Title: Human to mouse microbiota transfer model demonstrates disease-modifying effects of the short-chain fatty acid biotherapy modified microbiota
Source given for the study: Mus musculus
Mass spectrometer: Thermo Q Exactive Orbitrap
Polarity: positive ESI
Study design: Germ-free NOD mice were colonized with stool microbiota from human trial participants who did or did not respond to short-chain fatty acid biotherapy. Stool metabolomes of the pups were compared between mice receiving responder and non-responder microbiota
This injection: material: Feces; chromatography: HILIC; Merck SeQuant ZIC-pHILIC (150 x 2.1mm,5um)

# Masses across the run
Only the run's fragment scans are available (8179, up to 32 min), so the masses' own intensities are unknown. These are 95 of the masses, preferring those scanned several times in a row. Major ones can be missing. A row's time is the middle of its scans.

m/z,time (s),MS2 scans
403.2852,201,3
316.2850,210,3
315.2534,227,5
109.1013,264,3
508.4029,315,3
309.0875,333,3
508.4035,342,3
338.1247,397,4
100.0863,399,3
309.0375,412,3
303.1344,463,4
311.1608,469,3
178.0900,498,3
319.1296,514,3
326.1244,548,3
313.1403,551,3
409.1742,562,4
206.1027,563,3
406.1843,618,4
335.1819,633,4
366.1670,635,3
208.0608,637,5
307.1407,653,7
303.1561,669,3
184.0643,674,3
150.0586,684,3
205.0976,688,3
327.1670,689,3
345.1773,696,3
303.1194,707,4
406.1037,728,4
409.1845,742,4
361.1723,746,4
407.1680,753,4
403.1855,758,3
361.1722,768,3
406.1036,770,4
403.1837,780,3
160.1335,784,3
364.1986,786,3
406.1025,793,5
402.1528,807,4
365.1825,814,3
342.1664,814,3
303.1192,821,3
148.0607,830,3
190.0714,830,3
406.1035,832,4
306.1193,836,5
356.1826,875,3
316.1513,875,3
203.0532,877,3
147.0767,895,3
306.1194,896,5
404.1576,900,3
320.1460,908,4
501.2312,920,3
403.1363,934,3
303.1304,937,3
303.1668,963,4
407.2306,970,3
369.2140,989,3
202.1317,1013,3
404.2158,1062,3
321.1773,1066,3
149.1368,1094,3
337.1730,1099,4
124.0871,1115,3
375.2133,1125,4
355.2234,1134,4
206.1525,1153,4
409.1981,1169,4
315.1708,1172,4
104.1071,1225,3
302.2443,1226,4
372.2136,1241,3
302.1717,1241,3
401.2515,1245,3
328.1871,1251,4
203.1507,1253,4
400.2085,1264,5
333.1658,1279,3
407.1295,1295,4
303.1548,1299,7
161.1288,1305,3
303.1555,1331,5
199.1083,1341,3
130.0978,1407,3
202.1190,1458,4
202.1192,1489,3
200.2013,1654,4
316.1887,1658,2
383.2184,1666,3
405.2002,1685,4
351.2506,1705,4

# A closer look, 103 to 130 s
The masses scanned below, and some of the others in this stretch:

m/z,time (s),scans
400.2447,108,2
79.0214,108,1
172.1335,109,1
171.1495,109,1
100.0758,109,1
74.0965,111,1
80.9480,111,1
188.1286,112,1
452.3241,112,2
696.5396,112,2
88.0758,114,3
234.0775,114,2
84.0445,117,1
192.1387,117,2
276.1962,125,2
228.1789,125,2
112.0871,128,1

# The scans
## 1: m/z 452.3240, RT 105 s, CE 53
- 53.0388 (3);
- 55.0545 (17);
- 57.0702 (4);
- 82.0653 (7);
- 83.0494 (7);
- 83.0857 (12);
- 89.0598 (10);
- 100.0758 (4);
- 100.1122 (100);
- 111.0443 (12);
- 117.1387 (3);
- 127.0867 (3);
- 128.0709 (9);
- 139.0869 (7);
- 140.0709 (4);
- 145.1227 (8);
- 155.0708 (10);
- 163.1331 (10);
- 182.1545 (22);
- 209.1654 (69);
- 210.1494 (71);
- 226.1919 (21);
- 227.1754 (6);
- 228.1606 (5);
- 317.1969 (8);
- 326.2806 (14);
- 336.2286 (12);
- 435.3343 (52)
Tentative formulas, best first: C23H42N5O4+ 0.35. Small ions: 163.1331 C8H19O3+, 155.0708 C8H11O3+, 145.1227 C8H17O2+, 139.0869 C7H11N2O+, 128.0709 C6H10NO2+, 111.0443 C6H7O2+, 100.1122 C6H14N+, 89.0598 C4H9O2+, 83.0857 C6H11+, 83.0494 C5H7O+, 82.0653 C5H8N+, 55.0545 C4H7+.

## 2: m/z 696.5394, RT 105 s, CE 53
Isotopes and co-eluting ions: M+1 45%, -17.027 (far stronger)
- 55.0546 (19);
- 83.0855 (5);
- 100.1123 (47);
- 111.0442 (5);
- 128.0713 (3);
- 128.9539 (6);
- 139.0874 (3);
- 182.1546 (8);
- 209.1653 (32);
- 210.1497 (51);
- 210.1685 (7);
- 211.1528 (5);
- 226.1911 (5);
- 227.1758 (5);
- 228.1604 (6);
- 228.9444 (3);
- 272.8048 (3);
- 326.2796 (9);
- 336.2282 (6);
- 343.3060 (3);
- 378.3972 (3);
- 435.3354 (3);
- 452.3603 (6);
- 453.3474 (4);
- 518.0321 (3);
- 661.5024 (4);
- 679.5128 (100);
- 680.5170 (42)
[M+NH4]+ of C36H66N6O6; a weak lead is O=C1CCCCC(=O)NCCCCCCNC(=O)CCCCC(=O)NCCCCCCNC(=O)CCCCC(=O)NCCCCCCN1 or something close to it.
Fragment ions:
679.5128 C36H67N6O6+
452.3603 C24H46N5O3+
336.2282 C18H30N3O3+
228.1604 C12H22NO3+
227.1758 C12H23N2O2+
226.1911 C12H24N3O+
210.1497 C12H20NO2+
209.1653 C12H21N2O+
182.1546 C11H20NO+
111.0442 C6H7O2+
100.1123 C6H14N+
83.0855 C6H11+
55.0546 C4H7+
Ranked candidates for C36H66N6O6 [M+NH4]+:
O=C1CCCCC(=O)NCCCCCCNC(=O)CCCCC(=O)NCCCCCCNC(=O)CCCCC(=O)NCCCCCCN1, p=35%
something else, p=65%

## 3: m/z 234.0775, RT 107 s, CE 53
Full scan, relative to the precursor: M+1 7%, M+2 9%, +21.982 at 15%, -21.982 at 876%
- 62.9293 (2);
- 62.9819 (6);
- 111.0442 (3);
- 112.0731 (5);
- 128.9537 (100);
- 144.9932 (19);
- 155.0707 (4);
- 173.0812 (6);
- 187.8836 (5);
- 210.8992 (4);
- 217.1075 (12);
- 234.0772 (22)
Best ion formula, uncertain: C7H17NNaO4S+. Much of the strong signal is not assigned to this ion.

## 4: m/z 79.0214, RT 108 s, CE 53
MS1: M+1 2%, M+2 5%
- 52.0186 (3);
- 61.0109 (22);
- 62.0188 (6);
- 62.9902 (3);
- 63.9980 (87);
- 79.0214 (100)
[M+H]+ of C2H6OS; probably Dimethyl sulfoxide, C[S+](C)[O-] or a near isomer.
Fragment ions:
79.0214 C2H7OS+ (precursor)
61.0109 C2H5S+
Ranked candidates for C2H6OS [M+H]+:
Dimethyl sulfoxide, C[S+](C)[O-], p=39%
something else, p=61%

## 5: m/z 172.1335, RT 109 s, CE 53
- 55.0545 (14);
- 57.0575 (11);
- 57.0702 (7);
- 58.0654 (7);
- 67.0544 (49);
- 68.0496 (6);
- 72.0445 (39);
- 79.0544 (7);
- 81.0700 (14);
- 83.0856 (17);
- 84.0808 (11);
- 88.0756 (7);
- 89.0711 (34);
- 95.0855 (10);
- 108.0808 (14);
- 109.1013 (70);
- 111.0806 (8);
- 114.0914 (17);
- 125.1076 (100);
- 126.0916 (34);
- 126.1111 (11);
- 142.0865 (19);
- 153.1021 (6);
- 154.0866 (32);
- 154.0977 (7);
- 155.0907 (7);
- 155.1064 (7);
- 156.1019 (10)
C9H18NO2+; most likely C9H17NO2 as [M+H]+. No structure assigned. The spectrum may be mixed.
Fragment ions:
156.1019 C8H14NO2+
155.1064 C9H15O2+
142.0865 C7H12NO2+
126.0916 C7H12NO+
114.0914 C6H12NO+
111.0806 C7H11O+
109.1013 C8H13+
108.0808 C7H10N+
95.0855 C7H11+
88.0756 C4H10NO+
84.0808 C5H10N+
83.0856 C6H11+
81.0700 C6H9+
79.0544 C6H7+
72.0445 C3H6NO+
68.0496 C4H6N+
67.0544 C5H7+
58.0654 C3H8N+
57.0702 C4H9+
55.0545 C4H7+
Ranked candidates for C9H17NO2 [M+H]+:
gabapentin, NCC1(CC(=O)O)CCCCC1, p=17%
2-aminonon-5-enoic acid, CCCC=CCCC(N)C(=O)O, p=7%
something else, p=76%

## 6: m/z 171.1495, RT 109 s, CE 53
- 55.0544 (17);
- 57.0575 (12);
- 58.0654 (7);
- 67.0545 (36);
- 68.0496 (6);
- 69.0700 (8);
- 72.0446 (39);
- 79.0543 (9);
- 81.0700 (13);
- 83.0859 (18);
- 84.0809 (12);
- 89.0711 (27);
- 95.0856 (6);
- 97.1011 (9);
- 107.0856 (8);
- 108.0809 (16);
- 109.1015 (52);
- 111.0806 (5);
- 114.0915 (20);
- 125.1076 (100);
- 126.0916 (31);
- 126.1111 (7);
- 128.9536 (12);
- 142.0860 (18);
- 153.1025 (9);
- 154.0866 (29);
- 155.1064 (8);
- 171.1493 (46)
Best ion formula, uncertain: C9H19N2O+. The spectrum may be mixed.
Fragment ions:
171.1493 C9H19N2O+ (precursor)
126.0916 C7H12NO+
125.1076 C7H13N2+
114.0915 C6H12NO+
111.0806 C7H11O+
109.1015 C8H13+
108.0809 C7H10N+
107.0856 C8H11+
97.1011 C7H13+
95.0856 C7H11+
89.0711 C3H9N2O+
84.0809 C5H10N+
83.0859 C6H11+
81.0700 C6H9+
79.0543 C6H7+
72.0446 C3H6NO+
69.0700 C5H9+
68.0496 C4H6N+
67.0545 C5H7+
58.0654 C3H8N+
55.0544 C4H7+

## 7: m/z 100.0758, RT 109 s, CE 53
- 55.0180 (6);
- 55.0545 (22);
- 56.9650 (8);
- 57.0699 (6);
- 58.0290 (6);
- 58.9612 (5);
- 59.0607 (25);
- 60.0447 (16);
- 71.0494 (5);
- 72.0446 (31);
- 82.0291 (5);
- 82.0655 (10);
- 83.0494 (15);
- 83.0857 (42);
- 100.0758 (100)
C5H10NO+; most likely C5H9NO as [M+H]+. No structure assigned. The spectrum may be mixed.
Fragment ions:
100.0758 C5H10NO+ (precursor)
83.0494 C5H7O+
82.0655 C5H8N+
72.0446 C3H6NO+
71.0494 C4H7O+
60.0447 C2H6NO+
58.0290 C2H4NO+
57.0699 C4H9+
55.0545 C4H7+
55.0180 C3H3O+

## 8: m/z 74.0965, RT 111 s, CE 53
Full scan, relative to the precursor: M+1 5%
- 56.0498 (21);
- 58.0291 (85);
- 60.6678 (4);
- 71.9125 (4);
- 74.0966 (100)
Ion formula C4H12N+; adduct and structure open.

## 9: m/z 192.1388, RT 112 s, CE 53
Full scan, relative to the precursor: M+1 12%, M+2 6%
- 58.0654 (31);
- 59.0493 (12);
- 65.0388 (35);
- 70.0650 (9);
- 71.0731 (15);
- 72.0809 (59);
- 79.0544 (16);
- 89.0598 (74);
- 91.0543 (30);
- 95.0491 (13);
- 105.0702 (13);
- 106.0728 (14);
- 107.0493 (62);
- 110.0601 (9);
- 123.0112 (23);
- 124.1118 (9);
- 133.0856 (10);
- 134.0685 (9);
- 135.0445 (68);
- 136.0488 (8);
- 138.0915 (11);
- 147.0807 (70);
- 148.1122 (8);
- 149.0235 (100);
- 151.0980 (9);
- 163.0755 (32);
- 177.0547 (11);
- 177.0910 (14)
Best ion formula, uncertain: C12H18NO+.
Fragment ions:
148.1122 C10H14N+
147.0807 C10H11O+
138.0915 C8H12NO+
124.1118 C8H14N+
110.0601 C6H8NO+
107.0493 C7H7O+
105.0702 C8H9+
95.0491 C6H7O+
91.0543 C7H7+
79.0544 C6H7+
72.0809 C4H10N+
70.0650 C4H8N+
65.0388 C5H5+
59.0493 C3H7O+
58.0654 C3H8N+

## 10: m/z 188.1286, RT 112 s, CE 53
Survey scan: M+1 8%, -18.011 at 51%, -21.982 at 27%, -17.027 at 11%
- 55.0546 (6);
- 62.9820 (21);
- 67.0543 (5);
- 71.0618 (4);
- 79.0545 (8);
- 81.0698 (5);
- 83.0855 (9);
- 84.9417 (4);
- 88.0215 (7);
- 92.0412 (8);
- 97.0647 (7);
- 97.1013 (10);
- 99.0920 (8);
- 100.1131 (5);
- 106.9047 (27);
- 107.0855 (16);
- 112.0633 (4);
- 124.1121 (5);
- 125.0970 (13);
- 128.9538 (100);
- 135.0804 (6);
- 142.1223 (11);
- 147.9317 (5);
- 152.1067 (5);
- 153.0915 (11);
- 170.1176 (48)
Ion formula C9H18NO3+; adduct and structure open. Much of the strong signal is not assigned to this ion.

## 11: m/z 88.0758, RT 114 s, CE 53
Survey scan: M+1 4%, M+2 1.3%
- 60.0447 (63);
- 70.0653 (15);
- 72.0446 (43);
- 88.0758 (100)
C4H10NO+; most likely C4H9NO as [M+H]+. No structure assigned. This scan alone may not settle the call.
Fragment ions:
88.0758 C4H10NO+ (precursor)
72.0446 C3H6NO+
70.0653 C4H8N+
60.0447 C2H6NO+
Ranked candidates for C4H9NO [M+H]+:
Isobutyramide, CC(C)C(N)=O, p=15%
Dimethylacetamide, CC(=O)N(C)C, p=8%
2-Methyl-2-nitrosopropane, CC(C)(C)N=O, p=3%
something else, p=74%

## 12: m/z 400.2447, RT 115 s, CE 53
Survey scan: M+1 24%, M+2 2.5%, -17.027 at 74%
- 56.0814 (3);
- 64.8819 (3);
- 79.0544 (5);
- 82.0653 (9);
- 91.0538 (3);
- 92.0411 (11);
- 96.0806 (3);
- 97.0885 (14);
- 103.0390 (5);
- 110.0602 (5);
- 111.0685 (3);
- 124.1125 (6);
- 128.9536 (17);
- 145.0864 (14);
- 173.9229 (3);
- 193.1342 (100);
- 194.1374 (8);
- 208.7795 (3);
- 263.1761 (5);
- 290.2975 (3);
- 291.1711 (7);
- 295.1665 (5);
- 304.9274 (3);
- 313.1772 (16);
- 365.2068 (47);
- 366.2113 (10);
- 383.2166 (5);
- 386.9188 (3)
C19H34N3O6+; most likely C19H30N2O6 as [M+NH4]+. No structure assigned.
Fragment ions:
365.2068 C19H29N2O5+
313.1772 C15H25N2O5+
295.1665 C15H23N2O4+
291.1711 C16H23N2O3+
263.1761 C15H23N2O2+
193.1342 C11H17N2O+
145.0864 C7H13O3+
124.1125 C8H14N+
110.0602 C6H8NO+
103.0390 C4H7O3+
82.0653 C5H8N+
79.0544 C6H7+

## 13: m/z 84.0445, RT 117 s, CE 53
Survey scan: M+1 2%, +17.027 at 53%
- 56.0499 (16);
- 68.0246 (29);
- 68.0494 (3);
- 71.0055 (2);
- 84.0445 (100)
Best ion formula, uncertain: C4H6NO+.

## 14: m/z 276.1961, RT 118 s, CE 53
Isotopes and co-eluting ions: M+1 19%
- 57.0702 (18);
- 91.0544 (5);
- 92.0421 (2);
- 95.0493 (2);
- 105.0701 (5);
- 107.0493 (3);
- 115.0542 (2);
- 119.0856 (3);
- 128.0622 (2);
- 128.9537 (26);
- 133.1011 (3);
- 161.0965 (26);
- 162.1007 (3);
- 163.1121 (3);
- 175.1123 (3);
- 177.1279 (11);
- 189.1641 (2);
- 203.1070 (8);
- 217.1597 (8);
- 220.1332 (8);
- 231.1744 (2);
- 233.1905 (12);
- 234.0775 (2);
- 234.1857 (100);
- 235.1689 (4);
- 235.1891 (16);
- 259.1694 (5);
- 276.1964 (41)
C17H26NO2+; most likely C17H25NO2 as [M+H]+. No structure assigned.
Fragment ions:
276.1964 C17H26NO2+ (precursor)
259.1694 C17H23O2+
234.1857 C15H24NO+
233.1905 C16H25O+
220.1332 C13H18NO2+
217.1597 C15H21O+
203.1070 C13H15O2+
177.1279 C12H17O+
161.0965 C11H13O+
105.0701 C8H9+
91.0544 C7H7+
57.0702 C4H9+

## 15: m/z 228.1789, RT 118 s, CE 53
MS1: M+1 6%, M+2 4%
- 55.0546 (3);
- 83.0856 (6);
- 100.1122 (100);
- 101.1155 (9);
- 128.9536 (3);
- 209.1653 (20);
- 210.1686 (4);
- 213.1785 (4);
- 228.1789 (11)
Tentatively 1,8-diazacyclotetradecane-2,7-dione, O=C1CCCCC(=O)NCCCCCCN1 (C12H22N2O2, [M+H]+). What was isolated is the M+1 isotope of that ion.

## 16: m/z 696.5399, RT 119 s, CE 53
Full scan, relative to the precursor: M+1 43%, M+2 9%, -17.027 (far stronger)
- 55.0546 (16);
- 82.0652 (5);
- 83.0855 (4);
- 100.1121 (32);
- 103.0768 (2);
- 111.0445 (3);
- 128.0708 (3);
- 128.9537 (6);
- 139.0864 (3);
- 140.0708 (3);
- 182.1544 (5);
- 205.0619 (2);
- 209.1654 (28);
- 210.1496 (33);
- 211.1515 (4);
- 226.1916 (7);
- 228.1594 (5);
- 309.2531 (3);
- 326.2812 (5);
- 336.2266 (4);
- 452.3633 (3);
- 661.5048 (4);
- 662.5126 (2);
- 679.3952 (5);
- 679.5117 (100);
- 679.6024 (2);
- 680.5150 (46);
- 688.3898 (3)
[M+NH4]+ of C36H66N6O6; a weak lead is O=C1CCCCC(=O)NCCCCCCNC(=O)CCCCC(=O)NCCCCCCNC(=O)CCCCC(=O)NCCCCCCN1 or something close to it.
Fragment ions:
679.5117 C36H67N6O6+
326.2812 C18H36N3O2+
228.1594 C12H22NO3+
226.1916 C12H24N3O+
210.1496 C12H20NO2+
209.1654 C12H21N2O+
182.1544 C11H20NO+
100.1121 C6H14N+
83.0855 C6H11+
82.0652 C5H8N+
55.0546 C4H7+
Ranked candidates for C36H66N6O6 [M+NH4]+:
O=C1CCCCC(=O)NCCCCCCNC(=O)CCCCC(=O)NCCCCCCNC(=O)CCCCC(=O)NCCCCCCN1, p=35%
something else, p=65%

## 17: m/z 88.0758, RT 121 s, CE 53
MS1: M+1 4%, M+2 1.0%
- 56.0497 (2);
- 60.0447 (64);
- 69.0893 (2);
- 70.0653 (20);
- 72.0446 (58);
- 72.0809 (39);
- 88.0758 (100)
C4H10NO+; most likely C4H9NO as [M+H]+. No structure assigned. This scan alone may not settle the call.
Fragment ions:
88.0758 C4H10NO+ (precursor)
72.0446 C3H6NO+
70.0653 C4H8N+
60.0447 C2H6NO+
Ranked candidates for C4H9NO [M+H]+:
Isobutyramide, CC(C)C(N)=O, p=15%
Dimethylacetamide, CC(=O)N(C)C, p=8%
2-Methyl-2-nitrosopropane, CC(C)(C)N=O, p=3%
something else, p=74%

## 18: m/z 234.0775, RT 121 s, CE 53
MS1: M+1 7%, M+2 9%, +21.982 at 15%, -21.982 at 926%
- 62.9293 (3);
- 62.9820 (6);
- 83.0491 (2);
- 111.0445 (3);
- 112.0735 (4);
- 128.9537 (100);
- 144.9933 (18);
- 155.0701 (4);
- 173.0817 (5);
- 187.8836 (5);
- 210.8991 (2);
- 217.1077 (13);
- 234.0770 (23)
Best ion formula, uncertain: C7H17NNaO4S+. Much of the strong signal is not assigned to this ion.

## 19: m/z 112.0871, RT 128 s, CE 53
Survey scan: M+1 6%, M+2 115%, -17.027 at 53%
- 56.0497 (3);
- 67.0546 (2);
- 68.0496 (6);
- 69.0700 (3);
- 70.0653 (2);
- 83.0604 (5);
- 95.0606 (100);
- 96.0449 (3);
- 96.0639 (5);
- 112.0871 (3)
[M+H]+ of C5H9N3: Histamine, NCCc1c[nH]cn1, or an isomer much like it.
Fragment ions:
112.0871 C5H10N3+ (precursor)
95.0606 C5H7N2+
83.0604 C4H7N2+
68.0496 C4H6N+
Ranked candidates for C5H9N3 [M+H]+:
Histamine, NCCc1c[nH]cn1, p=48%
something else, p=52%

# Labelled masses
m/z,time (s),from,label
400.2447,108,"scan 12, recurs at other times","probably C19H30N2O6 [M+NH4]+ (perhaps background, or a peak's tail)"
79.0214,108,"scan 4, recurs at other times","likely Dimethyl sulfoxide or an isomer, C2H6OS [M+H]+, usually a lab contaminant (perhaps background, or a peak's tail)"
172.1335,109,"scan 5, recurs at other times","probably C9H17NO2 [M+H]+ (the spectrum may be mixed) (perhaps background, or a peak's tail)"
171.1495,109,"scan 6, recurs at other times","tentatively C9H19N2O+ (the spectrum may be mixed) (perhaps background, or a peak's tail)"
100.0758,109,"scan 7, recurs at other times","probably C5H9NO [M+H]+ (the spectrum may be mixed) (perhaps background, or a peak's tail)"
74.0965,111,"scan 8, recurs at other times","probably C4H12N+ (perhaps background, or a peak's tail)"
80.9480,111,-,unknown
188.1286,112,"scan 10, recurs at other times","probably C9H18NO3+ (the spectrum may be mixed) (perhaps background, or a peak's tail)"
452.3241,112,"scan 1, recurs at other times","unknown (perhaps background, or a peak's tail)"
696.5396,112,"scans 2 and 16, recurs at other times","tentatively O=C1CCCCC(=O)NCCCCCCNC(=O)CCCCC(=O)NCCCCCCNC(=O)CCCCC(=O)NCCCCCCN1 or an isomer, C36H66N6O6 [M+NH4]+, usually a lab contaminant (perhaps background, or a peak's tail)"
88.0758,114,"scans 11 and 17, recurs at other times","probably C4H9NO [M+H]+ (perhaps background, or a peak's tail)"
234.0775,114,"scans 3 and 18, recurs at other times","tentatively C7H17NNaO4S+ (the spectrum may be mixed) (perhaps background, or a peak's tail)"
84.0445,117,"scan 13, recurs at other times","tentatively C4H6NO+ (perhaps background, or a peak's tail)"
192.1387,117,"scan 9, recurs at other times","tentatively C12H18NO+ (perhaps background, or a peak's tail)"
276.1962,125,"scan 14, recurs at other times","probably C17H25NO2 [M+H]+ (perhaps background, or a peak's tail)"
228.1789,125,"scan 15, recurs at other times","perhaps an isotope peak of C12H23N2O2+ (perhaps background, or a peak's tail)"
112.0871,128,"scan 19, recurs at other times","Histamine or an isomer, C5H9N3 [M+H]+ (perhaps background, or a peak's tail)"